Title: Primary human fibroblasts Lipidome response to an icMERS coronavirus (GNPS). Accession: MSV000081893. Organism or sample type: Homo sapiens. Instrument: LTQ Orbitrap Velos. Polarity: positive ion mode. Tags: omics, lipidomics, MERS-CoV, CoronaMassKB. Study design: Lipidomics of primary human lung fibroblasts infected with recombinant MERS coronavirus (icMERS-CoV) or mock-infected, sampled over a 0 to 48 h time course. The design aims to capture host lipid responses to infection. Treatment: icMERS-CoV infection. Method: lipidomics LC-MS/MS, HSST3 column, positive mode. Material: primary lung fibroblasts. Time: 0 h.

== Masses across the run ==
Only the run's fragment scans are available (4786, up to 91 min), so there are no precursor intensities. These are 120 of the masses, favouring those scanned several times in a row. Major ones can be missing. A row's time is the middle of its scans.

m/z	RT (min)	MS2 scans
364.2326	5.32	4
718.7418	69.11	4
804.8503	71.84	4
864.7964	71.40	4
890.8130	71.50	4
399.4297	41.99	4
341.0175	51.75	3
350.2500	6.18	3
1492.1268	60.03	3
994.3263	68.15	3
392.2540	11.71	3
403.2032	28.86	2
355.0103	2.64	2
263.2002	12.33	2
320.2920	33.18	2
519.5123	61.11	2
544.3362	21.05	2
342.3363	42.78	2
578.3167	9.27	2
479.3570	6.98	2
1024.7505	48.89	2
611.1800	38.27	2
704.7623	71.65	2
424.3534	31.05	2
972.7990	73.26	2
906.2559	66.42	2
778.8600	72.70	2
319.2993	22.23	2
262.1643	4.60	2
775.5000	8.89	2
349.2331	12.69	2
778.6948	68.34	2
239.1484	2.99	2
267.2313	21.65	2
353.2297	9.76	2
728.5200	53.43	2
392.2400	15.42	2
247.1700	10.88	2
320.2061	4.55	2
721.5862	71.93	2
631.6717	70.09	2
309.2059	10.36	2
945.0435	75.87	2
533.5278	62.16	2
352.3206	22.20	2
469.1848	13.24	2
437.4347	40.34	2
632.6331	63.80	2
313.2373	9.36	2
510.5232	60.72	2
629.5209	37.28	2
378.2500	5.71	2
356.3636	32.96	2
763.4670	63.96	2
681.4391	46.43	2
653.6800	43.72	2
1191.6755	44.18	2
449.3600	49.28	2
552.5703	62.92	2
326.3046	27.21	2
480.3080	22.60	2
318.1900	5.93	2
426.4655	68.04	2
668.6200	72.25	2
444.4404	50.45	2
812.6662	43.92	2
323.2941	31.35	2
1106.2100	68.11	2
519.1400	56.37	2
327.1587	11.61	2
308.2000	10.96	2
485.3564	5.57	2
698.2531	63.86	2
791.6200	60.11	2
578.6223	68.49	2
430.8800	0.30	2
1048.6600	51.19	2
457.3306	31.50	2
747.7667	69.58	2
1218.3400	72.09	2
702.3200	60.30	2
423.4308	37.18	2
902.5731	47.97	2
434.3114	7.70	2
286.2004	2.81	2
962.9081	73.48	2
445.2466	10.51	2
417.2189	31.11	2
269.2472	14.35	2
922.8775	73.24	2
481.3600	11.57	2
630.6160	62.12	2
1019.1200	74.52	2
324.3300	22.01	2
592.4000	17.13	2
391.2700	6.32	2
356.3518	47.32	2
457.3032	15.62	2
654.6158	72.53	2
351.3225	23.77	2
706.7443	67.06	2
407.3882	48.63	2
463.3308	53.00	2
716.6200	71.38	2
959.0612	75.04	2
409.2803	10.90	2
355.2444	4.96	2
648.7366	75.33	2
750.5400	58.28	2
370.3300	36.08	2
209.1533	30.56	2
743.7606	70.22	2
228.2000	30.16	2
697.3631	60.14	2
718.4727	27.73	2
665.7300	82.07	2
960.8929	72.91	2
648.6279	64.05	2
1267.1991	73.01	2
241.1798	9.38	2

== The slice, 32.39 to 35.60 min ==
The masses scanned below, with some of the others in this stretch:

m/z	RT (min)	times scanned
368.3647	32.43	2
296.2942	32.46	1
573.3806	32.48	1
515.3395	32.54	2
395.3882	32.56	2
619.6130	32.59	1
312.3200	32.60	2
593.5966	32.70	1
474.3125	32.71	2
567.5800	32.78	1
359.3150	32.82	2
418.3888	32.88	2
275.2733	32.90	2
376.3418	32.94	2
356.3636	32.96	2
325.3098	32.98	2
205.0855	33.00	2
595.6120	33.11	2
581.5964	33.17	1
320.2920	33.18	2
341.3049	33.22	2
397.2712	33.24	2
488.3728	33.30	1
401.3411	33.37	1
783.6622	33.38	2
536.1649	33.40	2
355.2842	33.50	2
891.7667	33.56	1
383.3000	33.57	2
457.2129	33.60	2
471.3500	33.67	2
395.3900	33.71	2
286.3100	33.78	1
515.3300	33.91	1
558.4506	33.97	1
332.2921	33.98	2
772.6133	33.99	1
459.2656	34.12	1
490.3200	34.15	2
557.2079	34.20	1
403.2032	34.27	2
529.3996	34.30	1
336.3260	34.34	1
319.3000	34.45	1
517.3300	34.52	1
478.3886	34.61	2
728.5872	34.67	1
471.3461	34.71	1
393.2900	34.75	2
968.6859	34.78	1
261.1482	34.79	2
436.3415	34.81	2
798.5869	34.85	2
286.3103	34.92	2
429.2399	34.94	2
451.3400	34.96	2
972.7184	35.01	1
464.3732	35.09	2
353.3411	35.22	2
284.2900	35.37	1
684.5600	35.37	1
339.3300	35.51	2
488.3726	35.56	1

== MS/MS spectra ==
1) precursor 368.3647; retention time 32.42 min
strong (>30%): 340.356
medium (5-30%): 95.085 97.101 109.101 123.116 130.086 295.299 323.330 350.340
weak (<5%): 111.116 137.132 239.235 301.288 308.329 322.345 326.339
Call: Small ions: 123.116 C9H15+, 109.101 C8H13+, 97.101 C7H13+, 95.085 C7H11+.

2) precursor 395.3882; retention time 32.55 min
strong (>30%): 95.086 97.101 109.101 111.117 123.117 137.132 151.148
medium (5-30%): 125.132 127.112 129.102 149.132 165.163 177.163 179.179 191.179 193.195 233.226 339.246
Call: C26H51O2+; most likely C26H50O2 as [M+H]+. No structure assigned. Estimated probability 0.80.
Peak assignments: 193.195 = C14H25+ | 191.179 = C14H23+ | 179.179 = C13H23+ | 177.163 = C13H21+ | 165.163 = C12H21+ | 151.148 = C11H19+ | 149.132 = C11H17+ | 137.132 = C10H17+ | 127.112 = C8H15O+ | 125.132 = C9H17+ | 123.117 = C9H15+ | 111.117 = C8H15+ | 109.101 = C8H13+ | 97.101 = C7H13+ | 95.086 = C7H11+

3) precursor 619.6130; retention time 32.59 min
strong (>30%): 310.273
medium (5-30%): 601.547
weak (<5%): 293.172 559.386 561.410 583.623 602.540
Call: Tentative formulas, best first: C40H79N2O2+, score 0.19.

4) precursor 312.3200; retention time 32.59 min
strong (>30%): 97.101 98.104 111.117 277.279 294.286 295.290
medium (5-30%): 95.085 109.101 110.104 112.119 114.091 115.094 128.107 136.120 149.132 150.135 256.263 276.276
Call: Small ions: 111.117 C8H15+, 109.101 C8H13+, 97.101 C7H13+, 95.085 C7H11+.

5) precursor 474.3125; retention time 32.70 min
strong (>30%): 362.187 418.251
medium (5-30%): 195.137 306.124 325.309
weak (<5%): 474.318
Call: Losses from the precursor: C4H8 to 418.251. Tentative formulas, best first: C28H45NO3P+, score 0.09.

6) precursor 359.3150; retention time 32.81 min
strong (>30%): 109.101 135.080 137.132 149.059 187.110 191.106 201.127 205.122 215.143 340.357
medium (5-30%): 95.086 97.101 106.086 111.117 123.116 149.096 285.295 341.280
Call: The ion is C21H43O4+.

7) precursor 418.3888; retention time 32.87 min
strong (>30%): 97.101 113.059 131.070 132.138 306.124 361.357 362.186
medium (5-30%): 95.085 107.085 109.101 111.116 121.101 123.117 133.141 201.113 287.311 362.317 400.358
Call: Small ions: 132.138 C7H18NO+, 123.117 C9H15+, 121.101 C9H13+, 111.116 C8H15+, 109.101 C8H13+, 97.101 C7H13+, 95.085 C7H11+.

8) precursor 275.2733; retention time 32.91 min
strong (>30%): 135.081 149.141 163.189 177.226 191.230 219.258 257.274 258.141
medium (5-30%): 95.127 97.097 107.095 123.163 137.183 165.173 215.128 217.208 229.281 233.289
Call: The ion is C20H35+. This scan alone may not settle the call. Much of the strong signal is not assigned to this ion.

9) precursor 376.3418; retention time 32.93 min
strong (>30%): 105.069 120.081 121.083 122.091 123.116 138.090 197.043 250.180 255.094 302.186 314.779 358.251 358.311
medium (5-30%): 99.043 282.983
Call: Best ion formula, uncertain: C21H46NO4+. This ion alone may not settle the call.

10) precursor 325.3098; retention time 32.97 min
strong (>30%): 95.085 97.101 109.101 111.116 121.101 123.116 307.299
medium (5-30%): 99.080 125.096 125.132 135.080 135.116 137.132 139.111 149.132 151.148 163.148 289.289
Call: C21H41O2+; most likely C21H40O2 as [M+H]+. No structure assigned. Estimated probability 0.91. Class: Fatty Acyls.
Peak assignments: 307.299 = C21H39O+ (H2O lost) | 289.289 = C21H37+ (2 H2O lost) | 163.148 = C12H19+ | 151.148 = C11H19+ | 149.132 = C11H17+ | 139.111 = C9H15O+ | 137.132 = C10H17+ | 135.116 = C10H15+ | 125.132 = C9H17+ | 125.096 = C8H13O+ | 123.116 = C9H15+ | 121.101 = C9H13+ | 111.116 = C8H15+ | 109.101 = C8H13+ | 99.080 = C6H11O+ | 97.101 = C7H13+ | 95.085 = C7H11+

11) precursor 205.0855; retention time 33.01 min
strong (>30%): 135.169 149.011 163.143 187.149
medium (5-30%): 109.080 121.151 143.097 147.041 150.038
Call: The ion is C12H13O3+. This scan alone may not settle the call. Much of the strong signal is not assigned to this ion.

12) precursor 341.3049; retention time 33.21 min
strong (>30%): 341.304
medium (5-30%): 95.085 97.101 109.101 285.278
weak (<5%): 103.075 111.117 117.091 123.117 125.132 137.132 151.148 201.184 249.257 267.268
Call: Likely the lipid MG 18:0 (C21H42O4, [M+H-H2O]+). Estimated probability 0.83.
Peak assignments: 341.304 = precursor | 285.278 = C18H37O2+ (C3H4O lost) | 267.268 = C18H35O+ (C3H6O2 lost) | 249.257 = C18H33+ (C3H8O3 lost) | 201.184 = C12H25O2+ | 151.148 = C11H19+ | 137.132 = C10H17+ | 125.132 = C9H17+ | 123.117 = C9H15+ | 117.091 = C6H13O2+ | 111.117 = C8H15+ | 109.101 = C8H13+ | 103.075 = C5H11O2+ | 97.101 = C7H13+ | 95.085 = C7H11+

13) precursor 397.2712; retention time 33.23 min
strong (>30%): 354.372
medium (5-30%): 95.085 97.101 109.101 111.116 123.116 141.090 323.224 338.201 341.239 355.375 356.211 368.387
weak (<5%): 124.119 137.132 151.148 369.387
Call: Small ions: 123.116 C9H15+, 111.116 C8H15+, 109.101 C8H13+, 97.101 C7H13+, 95.085 C7H11+.

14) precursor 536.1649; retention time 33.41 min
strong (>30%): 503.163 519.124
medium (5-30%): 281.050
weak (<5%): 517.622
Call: Reads as siloxane background ion. This scan alone may not settle the call. Estimated probability 0.93.

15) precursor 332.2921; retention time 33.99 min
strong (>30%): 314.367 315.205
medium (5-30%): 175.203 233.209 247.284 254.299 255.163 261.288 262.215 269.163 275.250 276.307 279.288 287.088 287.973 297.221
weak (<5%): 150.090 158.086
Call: Best ion formula, uncertain: C22H38NO+. This scan alone may not settle the call.

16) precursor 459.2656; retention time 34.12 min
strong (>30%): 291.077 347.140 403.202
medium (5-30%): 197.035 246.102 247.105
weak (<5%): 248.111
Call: Losses from the precursor: C4H8 to 403.202. Tentative formulas, best first: C26H39N2O3S+, score 0.10.

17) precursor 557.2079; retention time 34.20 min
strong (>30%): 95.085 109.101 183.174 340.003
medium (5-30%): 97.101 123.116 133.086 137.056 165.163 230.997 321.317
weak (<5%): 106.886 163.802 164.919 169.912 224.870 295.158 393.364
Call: Small ions: 165.163 C12H21+, 123.116 C9H15+, 109.101 C8H13+, 97.101 C7H13+, 95.085 C7H11+.

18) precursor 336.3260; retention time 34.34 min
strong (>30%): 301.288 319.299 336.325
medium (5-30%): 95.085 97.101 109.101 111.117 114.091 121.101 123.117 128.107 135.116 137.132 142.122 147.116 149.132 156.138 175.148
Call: The ion is C22H42NO+. Estimated probability 0.99.
Peak assignments: 336.325 = precursor | 319.299 = C22H39O+ (NH3 lost) | 301.288 = C22H37+ (H2O + NH3 lost) | 175.148 = C13H19+ | 156.138 = C9H18NO+ | 149.132 = C11H17+ | 147.116 = C11H15+ | 142.122 = C8H16NO+ | 137.132 = C10H17+ | 135.116 = C10H15+ | 128.107 = C7H14NO+ | 123.117 = C9H15+ | 121.101 = C9H13+ | 114.091 = C6H12NO+ | 111.117 = C8H15+ | 109.101 = C8H13+ | 97.101 = C7H13+ | 95.085 = C7H11+

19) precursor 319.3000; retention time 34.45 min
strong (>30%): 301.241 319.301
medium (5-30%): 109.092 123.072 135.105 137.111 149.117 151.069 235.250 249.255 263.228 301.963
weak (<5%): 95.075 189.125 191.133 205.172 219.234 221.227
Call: Best ion formula, uncertain: C22H39O+. This scan alone may not settle the call. Much of the strong signal is not assigned to this ion.

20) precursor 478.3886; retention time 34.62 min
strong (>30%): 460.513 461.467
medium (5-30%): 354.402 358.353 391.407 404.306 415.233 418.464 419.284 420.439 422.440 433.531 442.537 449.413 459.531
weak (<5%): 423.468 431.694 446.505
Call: Best ion formula, uncertain: C29H52NO4+. This scan alone may not settle the call.

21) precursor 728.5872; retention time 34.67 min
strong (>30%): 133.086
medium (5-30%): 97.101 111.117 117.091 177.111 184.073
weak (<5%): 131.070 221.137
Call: [M+NH4]+ of C38H78O11; a weak lead is CCCCCCCCCCCCCCCCCCOCCOCCOCCOCCOCCOCCOCCOCCOCCOCCO or something close to it. Estimated probability 0.52. Class: Organooxygen compounds.
Peak assignments: 131.070 = C6H11O3+ | 117.091 = C6H13O2+ | 111.117 = C8H15+ | 97.101 = C7H13+
Possible structures for C38H78O11 [M+NH4]+ (probability): CCCCCCCCCCCCCCCCCCOCCOCCOCCOCCOCCOCCOCCOCCOCCOCCO 37% | other 63%

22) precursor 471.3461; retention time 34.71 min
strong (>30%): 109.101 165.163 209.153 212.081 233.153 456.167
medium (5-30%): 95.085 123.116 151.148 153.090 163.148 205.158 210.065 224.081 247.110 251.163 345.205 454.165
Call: C30H47O4+; most likely C30H46O4 as [M+H]+. No structure assigned. This scan alone may not settle the call. Estimated probability 0.75.
Peak assignments: 345.205 = C21H29O4+ | 251.163 = C15H23O3+ | 247.110 = C18H15O+ | 233.153 = C15H21O2+ | 209.153 = C13H21O2+ | 205.158 = C14H21O+ | 165.163 = C12H21+ | 163.148 = C12H19+ | 153.090 = C9H13O2+ | 151.148 = C11H19+ | 123.116 = C9H15+ | 109.101 = C8H13+ | 95.085 = C7H11+

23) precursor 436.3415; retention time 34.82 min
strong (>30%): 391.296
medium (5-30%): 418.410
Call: Best ion formula, uncertain: C26H46NO4+. This scan alone may not settle the call. Much of the strong signal is not assigned to this ion.

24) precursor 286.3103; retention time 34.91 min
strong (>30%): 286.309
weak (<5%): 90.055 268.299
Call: Tentatively the lipid SPB 18:0;O (C18H39NO, [M+H]+). This scan alone may not settle the call. Estimated probability 0.53.
Peak assignments: 286.309 = precursor | 268.299 = C18H38N+ (H2O lost)

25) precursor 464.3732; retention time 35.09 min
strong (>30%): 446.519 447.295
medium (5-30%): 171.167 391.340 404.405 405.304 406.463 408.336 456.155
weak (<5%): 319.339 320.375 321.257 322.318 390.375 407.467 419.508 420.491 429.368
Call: Best ion formula, uncertain: C28H50NO4+. This scan alone may not settle the call.

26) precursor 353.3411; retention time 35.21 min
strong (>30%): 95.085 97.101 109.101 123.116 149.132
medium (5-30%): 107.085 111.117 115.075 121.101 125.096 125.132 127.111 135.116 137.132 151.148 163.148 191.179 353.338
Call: C23H45O2+; most likely C23H44O2 as [M+H]+. No structure assigned. Estimated probability 0.91.
Peak assignments: 353.338 = precursor | 191.179 = C14H23+ | 163.148 = C12H19+ | 151.148 = C11H19+ | 149.132 = C11H17+ | 137.132 = C10H17+ | 135.116 = C10H15+ | 127.111 = C8H15O+ | 125.132 = C9H17+ | 125.096 = C8H13O+ | 123.116 = C9H15+ | 121.101 = C9H13+ | 115.075 = C6H11O2+ | 111.117 = C8H15+ | 109.101 = C8H13+ | 107.085 = C8H11+ | 97.101 = C7H13+ | 95.085 = C7H11+

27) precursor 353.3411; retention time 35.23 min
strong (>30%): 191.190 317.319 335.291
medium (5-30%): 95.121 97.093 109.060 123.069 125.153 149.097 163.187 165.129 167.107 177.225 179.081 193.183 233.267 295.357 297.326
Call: The ion is C23H45O2+. This scan alone may not settle the call. Much of the strong signal is not assigned to this ion.

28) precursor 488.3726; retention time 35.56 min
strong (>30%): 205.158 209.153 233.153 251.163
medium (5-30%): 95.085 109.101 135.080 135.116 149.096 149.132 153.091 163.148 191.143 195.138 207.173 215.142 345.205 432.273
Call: C30H50NO4+; most likely C30H46O4 as [M+NH4]+. No structure assigned. Estimated probability 0.97.
Peak assignments: 345.205 = C21H29O4+ | 251.163 = C15H23O3+ | 233.153 = C15H21O2+ | 215.142 = C15H19O+ | 209.153 = C13H21O2+ | 207.173 = C14H23O+ | 205.158 = C14H21O+ | 195.138 = C12H19O2+ | 191.143 = C13H19O+ | 163.148 = C12H19+ | 153.091 = C9H13O2+ | 149.132 = C11H17+ | 149.096 = C10H13O+ | 135.116 = C10H15+ | 135.080 = C9H11O+ | 109.101 = C8H13+ | 95.085 = C7H11+

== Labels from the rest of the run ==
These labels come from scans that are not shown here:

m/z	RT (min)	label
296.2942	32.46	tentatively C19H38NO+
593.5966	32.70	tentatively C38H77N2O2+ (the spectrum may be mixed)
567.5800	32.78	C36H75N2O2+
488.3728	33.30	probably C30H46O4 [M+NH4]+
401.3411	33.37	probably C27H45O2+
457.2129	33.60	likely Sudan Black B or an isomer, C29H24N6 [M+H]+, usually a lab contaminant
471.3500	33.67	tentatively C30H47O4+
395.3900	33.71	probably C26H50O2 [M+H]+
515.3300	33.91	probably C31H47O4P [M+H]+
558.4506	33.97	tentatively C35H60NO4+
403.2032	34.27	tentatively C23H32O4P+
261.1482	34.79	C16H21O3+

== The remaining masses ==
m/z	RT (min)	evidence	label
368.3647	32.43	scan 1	unlabelled
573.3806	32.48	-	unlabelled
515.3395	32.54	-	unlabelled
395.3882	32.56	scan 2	probably C26H50O2 [M+H]+
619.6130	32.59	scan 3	unlabelled
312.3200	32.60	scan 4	unlabelled
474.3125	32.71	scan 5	unlabelled
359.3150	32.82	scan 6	probably C21H43O4+
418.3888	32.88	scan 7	unlabelled
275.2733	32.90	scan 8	probably C20H35+ (the spectrum may be mixed)
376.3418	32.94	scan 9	tentatively C21H46NO4+
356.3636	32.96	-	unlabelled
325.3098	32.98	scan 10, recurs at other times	probably C21H40O2 [M+H]+ (perhaps background, or a peak's tail)
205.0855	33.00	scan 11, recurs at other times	probably C12H13O3+ (the spectrum may be mixed) (perhaps background, or a peak's tail)
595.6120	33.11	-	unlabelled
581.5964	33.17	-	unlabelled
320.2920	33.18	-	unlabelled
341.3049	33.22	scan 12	likely MG 18:0, C21H42O4 [M+H-H2O]+
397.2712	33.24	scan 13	unlabelled
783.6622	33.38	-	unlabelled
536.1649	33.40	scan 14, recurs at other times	probably a siloxane background ion (perhaps background, or a peak's tail)
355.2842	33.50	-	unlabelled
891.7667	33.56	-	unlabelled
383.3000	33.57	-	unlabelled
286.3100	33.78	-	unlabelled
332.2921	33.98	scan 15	tentatively C22H38NO+
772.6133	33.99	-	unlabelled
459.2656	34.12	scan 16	unlabelled
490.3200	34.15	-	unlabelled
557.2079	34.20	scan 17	unlabelled
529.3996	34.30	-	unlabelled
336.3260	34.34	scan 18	C22H42NO+
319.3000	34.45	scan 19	tentatively C22H39O+ (the spectrum may be mixed)
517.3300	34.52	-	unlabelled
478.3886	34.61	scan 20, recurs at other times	tentatively C29H52NO4+ (perhaps background, or a peak's tail)
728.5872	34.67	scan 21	tentatively CCCCCCCCCCCCCCCCCCOCCOCCOCCOCCOCCOCCOCCOCCOCCOCCO or an isomer, C38H78O11 [M+NH4]+, usually a lab contaminant
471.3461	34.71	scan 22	probably C30H46O4 [M+H]+
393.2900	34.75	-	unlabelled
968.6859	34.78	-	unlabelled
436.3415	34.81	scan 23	tentatively C26H46NO4+ (the spectrum may be mixed)
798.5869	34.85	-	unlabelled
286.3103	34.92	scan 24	tentatively SPB 18:0;O, C18H39NO [M+H]+
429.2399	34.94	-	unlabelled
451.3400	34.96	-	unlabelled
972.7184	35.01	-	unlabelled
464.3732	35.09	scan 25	tentatively C28H50NO4+
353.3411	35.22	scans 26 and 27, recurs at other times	probably C23H44O2 [M+H]+ (perhaps background, or a peak's tail)
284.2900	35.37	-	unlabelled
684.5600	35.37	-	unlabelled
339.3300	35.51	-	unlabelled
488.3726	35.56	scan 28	probably C30H46O4 [M+NH4]+